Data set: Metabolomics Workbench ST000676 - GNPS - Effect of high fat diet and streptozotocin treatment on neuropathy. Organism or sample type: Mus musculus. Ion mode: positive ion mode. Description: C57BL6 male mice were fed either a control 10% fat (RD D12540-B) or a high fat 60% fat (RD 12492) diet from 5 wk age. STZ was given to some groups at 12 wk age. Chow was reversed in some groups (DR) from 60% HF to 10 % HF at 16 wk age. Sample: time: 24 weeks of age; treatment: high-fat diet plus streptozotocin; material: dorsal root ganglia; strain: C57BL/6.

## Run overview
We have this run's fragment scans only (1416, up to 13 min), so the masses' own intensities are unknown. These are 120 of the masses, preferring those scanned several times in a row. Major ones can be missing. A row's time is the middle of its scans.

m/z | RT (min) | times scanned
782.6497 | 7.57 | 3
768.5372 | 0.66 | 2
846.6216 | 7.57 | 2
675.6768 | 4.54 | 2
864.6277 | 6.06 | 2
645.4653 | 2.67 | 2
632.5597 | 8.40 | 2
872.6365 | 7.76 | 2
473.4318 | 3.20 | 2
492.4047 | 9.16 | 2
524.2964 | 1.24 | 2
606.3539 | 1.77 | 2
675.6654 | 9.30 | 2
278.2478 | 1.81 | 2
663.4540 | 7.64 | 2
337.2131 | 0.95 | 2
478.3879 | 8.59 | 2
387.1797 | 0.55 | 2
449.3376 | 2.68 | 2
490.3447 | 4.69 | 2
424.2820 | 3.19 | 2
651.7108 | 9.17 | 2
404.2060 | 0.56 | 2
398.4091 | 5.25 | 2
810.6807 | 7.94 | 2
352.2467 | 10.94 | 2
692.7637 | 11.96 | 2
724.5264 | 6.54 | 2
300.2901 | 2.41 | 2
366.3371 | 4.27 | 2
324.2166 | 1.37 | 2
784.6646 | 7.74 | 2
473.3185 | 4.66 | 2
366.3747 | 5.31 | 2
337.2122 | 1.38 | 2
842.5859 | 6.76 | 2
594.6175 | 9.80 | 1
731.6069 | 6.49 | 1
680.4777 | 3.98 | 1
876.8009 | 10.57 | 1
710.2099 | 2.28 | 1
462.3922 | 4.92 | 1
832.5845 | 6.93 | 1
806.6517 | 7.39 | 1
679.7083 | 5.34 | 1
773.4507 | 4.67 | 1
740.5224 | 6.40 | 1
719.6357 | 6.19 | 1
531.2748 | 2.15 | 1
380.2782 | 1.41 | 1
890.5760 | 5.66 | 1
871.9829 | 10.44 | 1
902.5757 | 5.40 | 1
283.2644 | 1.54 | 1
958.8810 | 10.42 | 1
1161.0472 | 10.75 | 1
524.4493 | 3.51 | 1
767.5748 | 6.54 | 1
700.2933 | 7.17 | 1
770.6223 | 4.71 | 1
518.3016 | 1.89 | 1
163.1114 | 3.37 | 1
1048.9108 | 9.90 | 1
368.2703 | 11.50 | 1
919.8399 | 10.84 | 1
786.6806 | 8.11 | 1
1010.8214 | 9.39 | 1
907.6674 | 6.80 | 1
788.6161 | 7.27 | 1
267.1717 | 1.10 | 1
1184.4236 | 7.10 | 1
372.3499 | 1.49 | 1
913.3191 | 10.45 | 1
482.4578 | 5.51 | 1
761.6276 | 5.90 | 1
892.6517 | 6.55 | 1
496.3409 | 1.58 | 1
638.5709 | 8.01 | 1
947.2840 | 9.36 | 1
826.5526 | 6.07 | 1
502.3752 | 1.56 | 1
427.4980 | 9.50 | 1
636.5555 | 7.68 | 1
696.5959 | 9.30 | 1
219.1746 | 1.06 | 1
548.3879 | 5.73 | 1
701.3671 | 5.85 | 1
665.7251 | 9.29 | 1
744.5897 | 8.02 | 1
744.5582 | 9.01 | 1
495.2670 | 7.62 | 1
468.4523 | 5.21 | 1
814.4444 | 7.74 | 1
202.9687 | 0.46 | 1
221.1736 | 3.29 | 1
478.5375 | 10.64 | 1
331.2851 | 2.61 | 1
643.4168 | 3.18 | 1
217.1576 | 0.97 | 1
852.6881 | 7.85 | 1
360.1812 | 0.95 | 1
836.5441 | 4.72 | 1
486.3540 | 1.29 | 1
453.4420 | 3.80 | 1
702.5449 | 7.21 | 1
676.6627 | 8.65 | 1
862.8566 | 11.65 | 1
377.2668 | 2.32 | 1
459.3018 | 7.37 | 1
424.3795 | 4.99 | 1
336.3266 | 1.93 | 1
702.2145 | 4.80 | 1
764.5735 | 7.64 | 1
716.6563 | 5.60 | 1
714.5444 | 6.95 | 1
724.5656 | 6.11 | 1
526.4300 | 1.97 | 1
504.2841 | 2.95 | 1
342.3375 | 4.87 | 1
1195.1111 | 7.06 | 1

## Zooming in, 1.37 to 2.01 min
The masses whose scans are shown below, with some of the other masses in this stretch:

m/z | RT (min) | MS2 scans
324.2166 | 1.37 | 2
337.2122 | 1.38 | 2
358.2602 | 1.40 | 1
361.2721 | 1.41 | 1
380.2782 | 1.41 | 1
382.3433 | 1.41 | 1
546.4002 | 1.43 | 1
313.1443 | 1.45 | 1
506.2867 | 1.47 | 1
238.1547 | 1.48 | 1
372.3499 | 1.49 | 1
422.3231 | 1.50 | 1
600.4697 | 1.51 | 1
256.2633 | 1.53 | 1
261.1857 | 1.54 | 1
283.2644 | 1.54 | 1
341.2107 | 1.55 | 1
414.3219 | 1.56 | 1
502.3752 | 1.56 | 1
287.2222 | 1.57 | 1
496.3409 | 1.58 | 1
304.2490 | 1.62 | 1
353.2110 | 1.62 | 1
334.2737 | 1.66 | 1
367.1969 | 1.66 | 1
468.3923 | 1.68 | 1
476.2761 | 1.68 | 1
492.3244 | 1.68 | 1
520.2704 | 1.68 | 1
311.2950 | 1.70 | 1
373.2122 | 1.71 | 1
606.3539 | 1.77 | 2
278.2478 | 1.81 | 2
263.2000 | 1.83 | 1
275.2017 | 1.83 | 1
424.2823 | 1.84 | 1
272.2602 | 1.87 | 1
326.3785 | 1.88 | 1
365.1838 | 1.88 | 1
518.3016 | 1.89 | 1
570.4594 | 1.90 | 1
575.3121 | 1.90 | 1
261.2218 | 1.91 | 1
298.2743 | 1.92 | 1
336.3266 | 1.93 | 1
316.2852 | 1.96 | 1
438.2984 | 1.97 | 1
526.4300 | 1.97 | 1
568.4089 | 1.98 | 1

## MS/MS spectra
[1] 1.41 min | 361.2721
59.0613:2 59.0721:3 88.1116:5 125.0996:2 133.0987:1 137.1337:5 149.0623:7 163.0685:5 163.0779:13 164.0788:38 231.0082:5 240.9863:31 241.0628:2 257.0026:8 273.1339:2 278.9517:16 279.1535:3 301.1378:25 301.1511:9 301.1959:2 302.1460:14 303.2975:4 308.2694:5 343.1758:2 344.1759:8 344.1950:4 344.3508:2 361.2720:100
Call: Ion formula probably C23H37O3+. A better scan would help confirm this.

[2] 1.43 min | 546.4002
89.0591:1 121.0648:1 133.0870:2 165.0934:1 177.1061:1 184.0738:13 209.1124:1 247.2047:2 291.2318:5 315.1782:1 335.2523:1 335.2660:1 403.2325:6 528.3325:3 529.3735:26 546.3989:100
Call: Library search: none. No formula scored well. Neutral losses: NH3 to 529.3735. Low-mass fragments fit 133.0870 C6H13O3+.

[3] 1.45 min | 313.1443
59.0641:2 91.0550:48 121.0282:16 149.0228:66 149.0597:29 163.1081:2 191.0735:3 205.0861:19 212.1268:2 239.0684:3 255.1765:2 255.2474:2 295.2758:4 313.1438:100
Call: [M+H]+ of C19H20O4; a weak lead is Benzyl butyl phthalate, CCCCOC(=O)c1ccccc1C(=O)OCc1ccccc1 or something close to it. Confidence 0.69. Likely class: Benzene and substituted derivatives.
Peak formulas, by exact mass:
91.0550 = C7H7+
121.0282 = C7H5O2+
149.0228 = C8H5O3+
149.0597 = C9H9O2+
205.0861 = C12H13O3+
313.1438 = C19H21O4+ (precursor)

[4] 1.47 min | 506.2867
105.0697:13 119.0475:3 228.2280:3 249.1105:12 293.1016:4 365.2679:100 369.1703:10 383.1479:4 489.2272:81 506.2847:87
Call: Ion formula probably C24H45NO8P+. Another ion of the same compound would help confirm this. Confidence 0.51.
Peak formulas, by exact mass:
105.0697 = C8H9+
365.2679 = C22H37O4+
506.2847 = C24H45NO8P+ (precursor)

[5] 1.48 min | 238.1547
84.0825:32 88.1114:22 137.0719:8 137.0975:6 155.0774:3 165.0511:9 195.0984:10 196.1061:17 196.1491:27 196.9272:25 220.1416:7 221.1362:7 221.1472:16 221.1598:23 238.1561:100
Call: Ion formula probably C12H20N3O2+. Another ion of the same compound would help confirm this.

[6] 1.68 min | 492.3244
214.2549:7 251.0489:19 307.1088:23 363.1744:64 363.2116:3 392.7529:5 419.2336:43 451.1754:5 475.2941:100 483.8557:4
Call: Ion formula probably C28H47NO4P+. Another ion of the same compound would help confirm this. Confidence 0.81.
Peak formulas, by exact mass:
307.1088 = C16H20O4P+
363.1744 = C20H28O4P+
419.2336 = C24H36O4P+

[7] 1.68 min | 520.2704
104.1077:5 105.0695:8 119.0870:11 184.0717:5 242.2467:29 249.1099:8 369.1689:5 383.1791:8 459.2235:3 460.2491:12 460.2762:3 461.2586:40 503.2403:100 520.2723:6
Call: Ion formula probably C31H38NO6+. Confidence 0.58.
Peak formulas, by exact mass:
105.0695 = C8H9+
369.1689 = C22H25O5+
460.2491 = C29H34NO4+
461.2586 = C29H35NO4+•
503.2403 = C31H35O6+
520.2723 = C31H38NO6+ (precursor)

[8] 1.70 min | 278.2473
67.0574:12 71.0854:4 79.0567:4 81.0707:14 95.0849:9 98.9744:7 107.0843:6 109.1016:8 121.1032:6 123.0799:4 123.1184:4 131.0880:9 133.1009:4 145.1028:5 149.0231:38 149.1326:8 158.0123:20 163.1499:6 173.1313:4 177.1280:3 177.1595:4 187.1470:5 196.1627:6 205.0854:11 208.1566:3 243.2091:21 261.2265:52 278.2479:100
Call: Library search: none. No formula scored well. Low-mass fragments fit 149.1326 C11H17+, 133.1009 C10H13+, 109.1016 C8H13+, 95.0849 C7H11+, 81.0707 C6H9+, 71.0854 C5H11+.

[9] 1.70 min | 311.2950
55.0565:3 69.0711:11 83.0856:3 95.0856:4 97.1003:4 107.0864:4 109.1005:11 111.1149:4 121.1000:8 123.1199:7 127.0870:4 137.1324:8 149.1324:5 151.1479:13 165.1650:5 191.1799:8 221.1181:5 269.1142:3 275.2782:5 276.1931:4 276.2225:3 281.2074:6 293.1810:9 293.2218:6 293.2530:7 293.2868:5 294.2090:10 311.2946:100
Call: The ion is C20H39O2+.

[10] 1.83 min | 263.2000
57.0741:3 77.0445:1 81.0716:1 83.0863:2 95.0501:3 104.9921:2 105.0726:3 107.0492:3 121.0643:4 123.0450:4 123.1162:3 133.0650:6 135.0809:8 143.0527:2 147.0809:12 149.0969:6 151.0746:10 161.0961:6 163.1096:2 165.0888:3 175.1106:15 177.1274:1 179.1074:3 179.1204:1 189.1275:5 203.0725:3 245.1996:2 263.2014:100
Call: Likely formula C17H26O2 ([M+H]+, ion C17H27O2+). Confidence 0.96.
Peak formulas, by exact mass:
83.0863 = C6H11+
95.0501 = C6H7O+
107.0492 = C7H7O+
121.0643 = C8H9O+
123.0450 = C7H7O2+
123.1162 = C9H15+
133.0650 = C9H9O+
135.0809 = C9H11O+
147.0809 = C10H11O+
149.0969 = C10H13O+
151.0746 = C9H11O2+
161.0961 = C11H13O+
177.1274 = C12H17O+
179.1074 = C11H15O2+
189.1275 = C13H17O+
263.2014 = C17H27O2+ (precursor)

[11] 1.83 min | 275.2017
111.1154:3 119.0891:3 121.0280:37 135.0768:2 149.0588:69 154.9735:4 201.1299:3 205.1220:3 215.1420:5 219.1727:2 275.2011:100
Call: The ion is C18H27O2+. Confidence 0.99.
Peak formulas, by exact mass:
121.0280 = C7H5O2+
149.0588 = C9H9O2+
205.1220 = C13H17O2+
215.1420 = C15H19O+
275.2011 = C18H27O2+ (precursor)

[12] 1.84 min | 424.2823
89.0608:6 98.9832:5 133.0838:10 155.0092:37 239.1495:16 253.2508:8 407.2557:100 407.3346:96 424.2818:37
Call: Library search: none. No formula scored well. Neutral losses: NH3 to 407.2557. Low-mass fragments fit 89.0608 C4H9O2+.

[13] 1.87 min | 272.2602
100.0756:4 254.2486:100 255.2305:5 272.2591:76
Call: Ion formula probably C16H34NO2+. A better scan would help confirm this. Confidence 0.66.
Ranked candidates for C16H30O2 [M+NH4]+:
5-Dodecyldihydro-2(3H)-furanone, CCCCCCCCCCCCC1CCC(=O)O1 (6%)
5-hexadecanolide, CCCCCCCCCCCC1CCCC(=O)O1 (5%)
other (89%)
Peak formulas, by exact mass:
100.0756 = C5H10NO+
254.2486 = C16H32NO+
255.2305 = C16H31O2+
272.2591 = C16H34NO2+ (precursor)

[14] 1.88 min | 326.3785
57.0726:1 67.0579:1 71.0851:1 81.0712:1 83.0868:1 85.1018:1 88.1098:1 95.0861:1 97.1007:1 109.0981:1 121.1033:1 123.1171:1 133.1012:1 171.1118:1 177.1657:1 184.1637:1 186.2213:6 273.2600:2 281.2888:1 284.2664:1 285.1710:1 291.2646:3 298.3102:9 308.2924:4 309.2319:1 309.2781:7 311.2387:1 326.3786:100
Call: Ion formula probably C22H48N+.

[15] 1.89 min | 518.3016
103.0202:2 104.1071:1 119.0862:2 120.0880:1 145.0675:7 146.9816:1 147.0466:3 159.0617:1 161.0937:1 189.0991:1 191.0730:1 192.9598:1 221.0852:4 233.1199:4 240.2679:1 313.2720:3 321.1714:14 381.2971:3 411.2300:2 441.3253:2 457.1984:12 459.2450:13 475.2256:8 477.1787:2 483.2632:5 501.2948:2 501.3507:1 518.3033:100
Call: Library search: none. No formula scored well. Neutral losses: H2O + NH3 to 483.2632. Low-mass fragments fit 119.0862 C9H11+, 104.1071 C5H14NO+.

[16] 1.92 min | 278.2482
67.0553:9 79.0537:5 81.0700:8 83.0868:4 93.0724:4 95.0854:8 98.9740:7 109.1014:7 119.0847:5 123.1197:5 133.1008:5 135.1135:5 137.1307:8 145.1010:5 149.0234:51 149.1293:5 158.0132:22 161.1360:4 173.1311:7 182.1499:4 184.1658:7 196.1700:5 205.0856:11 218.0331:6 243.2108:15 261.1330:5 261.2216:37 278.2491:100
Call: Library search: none. No formula scored well. Neutral losses: NH3 to 261.2216, H2O + NH3 to 243.2108. Low-mass fragments fit 133.1008 C10H13+, 109.1014 C8H13+, 95.0854 C7H11+, 81.0700 C6H9+, 79.0537 C6H7+, 67.0553 C5H7+.

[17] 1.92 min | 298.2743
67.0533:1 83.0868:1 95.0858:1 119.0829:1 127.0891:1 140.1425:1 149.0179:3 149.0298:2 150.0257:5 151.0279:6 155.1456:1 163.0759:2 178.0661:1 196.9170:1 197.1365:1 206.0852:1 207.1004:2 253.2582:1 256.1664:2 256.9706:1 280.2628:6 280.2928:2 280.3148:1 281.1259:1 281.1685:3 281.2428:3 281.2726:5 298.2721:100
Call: The ion is C18H36NO2+.

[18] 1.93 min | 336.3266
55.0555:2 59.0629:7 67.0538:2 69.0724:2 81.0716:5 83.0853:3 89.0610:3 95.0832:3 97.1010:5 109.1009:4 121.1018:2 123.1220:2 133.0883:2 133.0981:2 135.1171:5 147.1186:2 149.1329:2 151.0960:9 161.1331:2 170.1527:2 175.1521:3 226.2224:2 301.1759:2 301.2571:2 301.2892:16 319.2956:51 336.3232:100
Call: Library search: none. No formula scored well. Neutral losses: H2O + NH3 to 301.2892. Low-mass fragments fit 135.1171 C10H15+, 109.1009 C8H13+, 97.1010 C7H13+, 83.0853 C6H11+.

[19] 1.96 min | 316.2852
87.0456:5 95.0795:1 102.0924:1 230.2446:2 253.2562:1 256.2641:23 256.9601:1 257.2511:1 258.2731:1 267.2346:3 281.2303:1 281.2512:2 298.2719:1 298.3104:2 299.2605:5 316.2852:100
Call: Ion formula probably C18H38NO3+. Another ion of the same compound would help confirm this. Confidence 0.58.
Peak formulas, by exact mass:
256.2641 = C16H34NO+
316.2852 = C18H38NO3+ (precursor)

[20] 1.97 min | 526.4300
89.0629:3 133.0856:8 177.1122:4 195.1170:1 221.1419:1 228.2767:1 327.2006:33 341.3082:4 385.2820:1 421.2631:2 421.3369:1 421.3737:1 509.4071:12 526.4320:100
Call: Likely formula C27H56O8 ([M+NH4]+, ion C27H60NO8+). Confidence 0.89. Likely class: Organooxygen compounds.
Peak formulas, by exact mass:
327.2006 = C14H31O8+
509.4071 = C27H57O8+
526.4320 = C27H60NO8+ (precursor)

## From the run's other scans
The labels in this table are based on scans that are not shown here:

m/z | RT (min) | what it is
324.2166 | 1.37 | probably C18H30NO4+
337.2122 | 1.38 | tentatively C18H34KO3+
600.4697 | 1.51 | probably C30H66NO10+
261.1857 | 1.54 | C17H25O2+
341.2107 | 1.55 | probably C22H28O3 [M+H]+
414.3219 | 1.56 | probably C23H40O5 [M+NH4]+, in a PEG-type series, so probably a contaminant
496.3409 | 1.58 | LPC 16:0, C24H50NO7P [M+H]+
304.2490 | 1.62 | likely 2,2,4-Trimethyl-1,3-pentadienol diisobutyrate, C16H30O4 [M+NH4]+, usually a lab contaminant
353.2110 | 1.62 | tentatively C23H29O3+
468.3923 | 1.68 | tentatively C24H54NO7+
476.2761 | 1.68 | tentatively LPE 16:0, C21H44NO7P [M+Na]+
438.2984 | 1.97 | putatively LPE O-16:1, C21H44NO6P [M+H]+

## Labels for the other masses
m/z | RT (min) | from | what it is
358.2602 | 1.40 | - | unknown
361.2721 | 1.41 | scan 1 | tentatively C23H37O3+
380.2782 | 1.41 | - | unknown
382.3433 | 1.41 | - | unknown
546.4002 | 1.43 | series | probably a PEG-type polymer or detergent, one of a series with steps of C2H4O
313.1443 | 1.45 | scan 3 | tentatively Benzyl butyl phthalate or an isomer, C19H20O4 [M+H]+, usually a lab contaminant
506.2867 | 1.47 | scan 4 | tentatively C24H45NO8P+
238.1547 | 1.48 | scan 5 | tentatively C12H20N3O2+
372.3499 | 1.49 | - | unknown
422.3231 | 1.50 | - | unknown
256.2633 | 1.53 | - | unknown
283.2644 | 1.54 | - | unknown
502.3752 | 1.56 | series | probably a PEG-type polymer or detergent, one of a series with steps of C2H4O
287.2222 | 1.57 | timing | probably [M+H]+ of the molecule that gives 304.2490 (C16H30O4), usually a lab contaminant
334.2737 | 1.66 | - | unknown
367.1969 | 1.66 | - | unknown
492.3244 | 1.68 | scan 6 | tentatively C28H47NO4P+
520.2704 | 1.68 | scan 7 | tentatively C31H38NO6+
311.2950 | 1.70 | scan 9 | probably C20H39O2+
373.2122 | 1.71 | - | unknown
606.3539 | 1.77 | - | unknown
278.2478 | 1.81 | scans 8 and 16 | unknown
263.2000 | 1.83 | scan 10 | probably C17H26O2 [M+H]+
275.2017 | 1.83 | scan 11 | C18H27O2+
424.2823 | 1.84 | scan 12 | unknown
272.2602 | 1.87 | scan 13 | tentatively C16H34NO2+
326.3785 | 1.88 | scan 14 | tentatively C22H48N+
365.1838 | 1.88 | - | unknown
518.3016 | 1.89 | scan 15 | unknown
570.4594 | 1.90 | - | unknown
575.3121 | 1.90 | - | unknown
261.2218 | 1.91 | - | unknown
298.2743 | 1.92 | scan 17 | probably C18H36NO2+
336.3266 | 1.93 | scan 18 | unknown
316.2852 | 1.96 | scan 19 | tentatively C18H38NO3+
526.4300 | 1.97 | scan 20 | probably C27H56O8 [M+NH4]+
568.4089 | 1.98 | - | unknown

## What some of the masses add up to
- At 1.62 min, 2 masses probably come from one molecule, likely 2,2,4-Trimethyl-1,3-pentadienol diisobutyrate (C16H30O4), usually a lab contaminant: 304.2490 [M+NH4]+ and 287.2222 [M+H]+.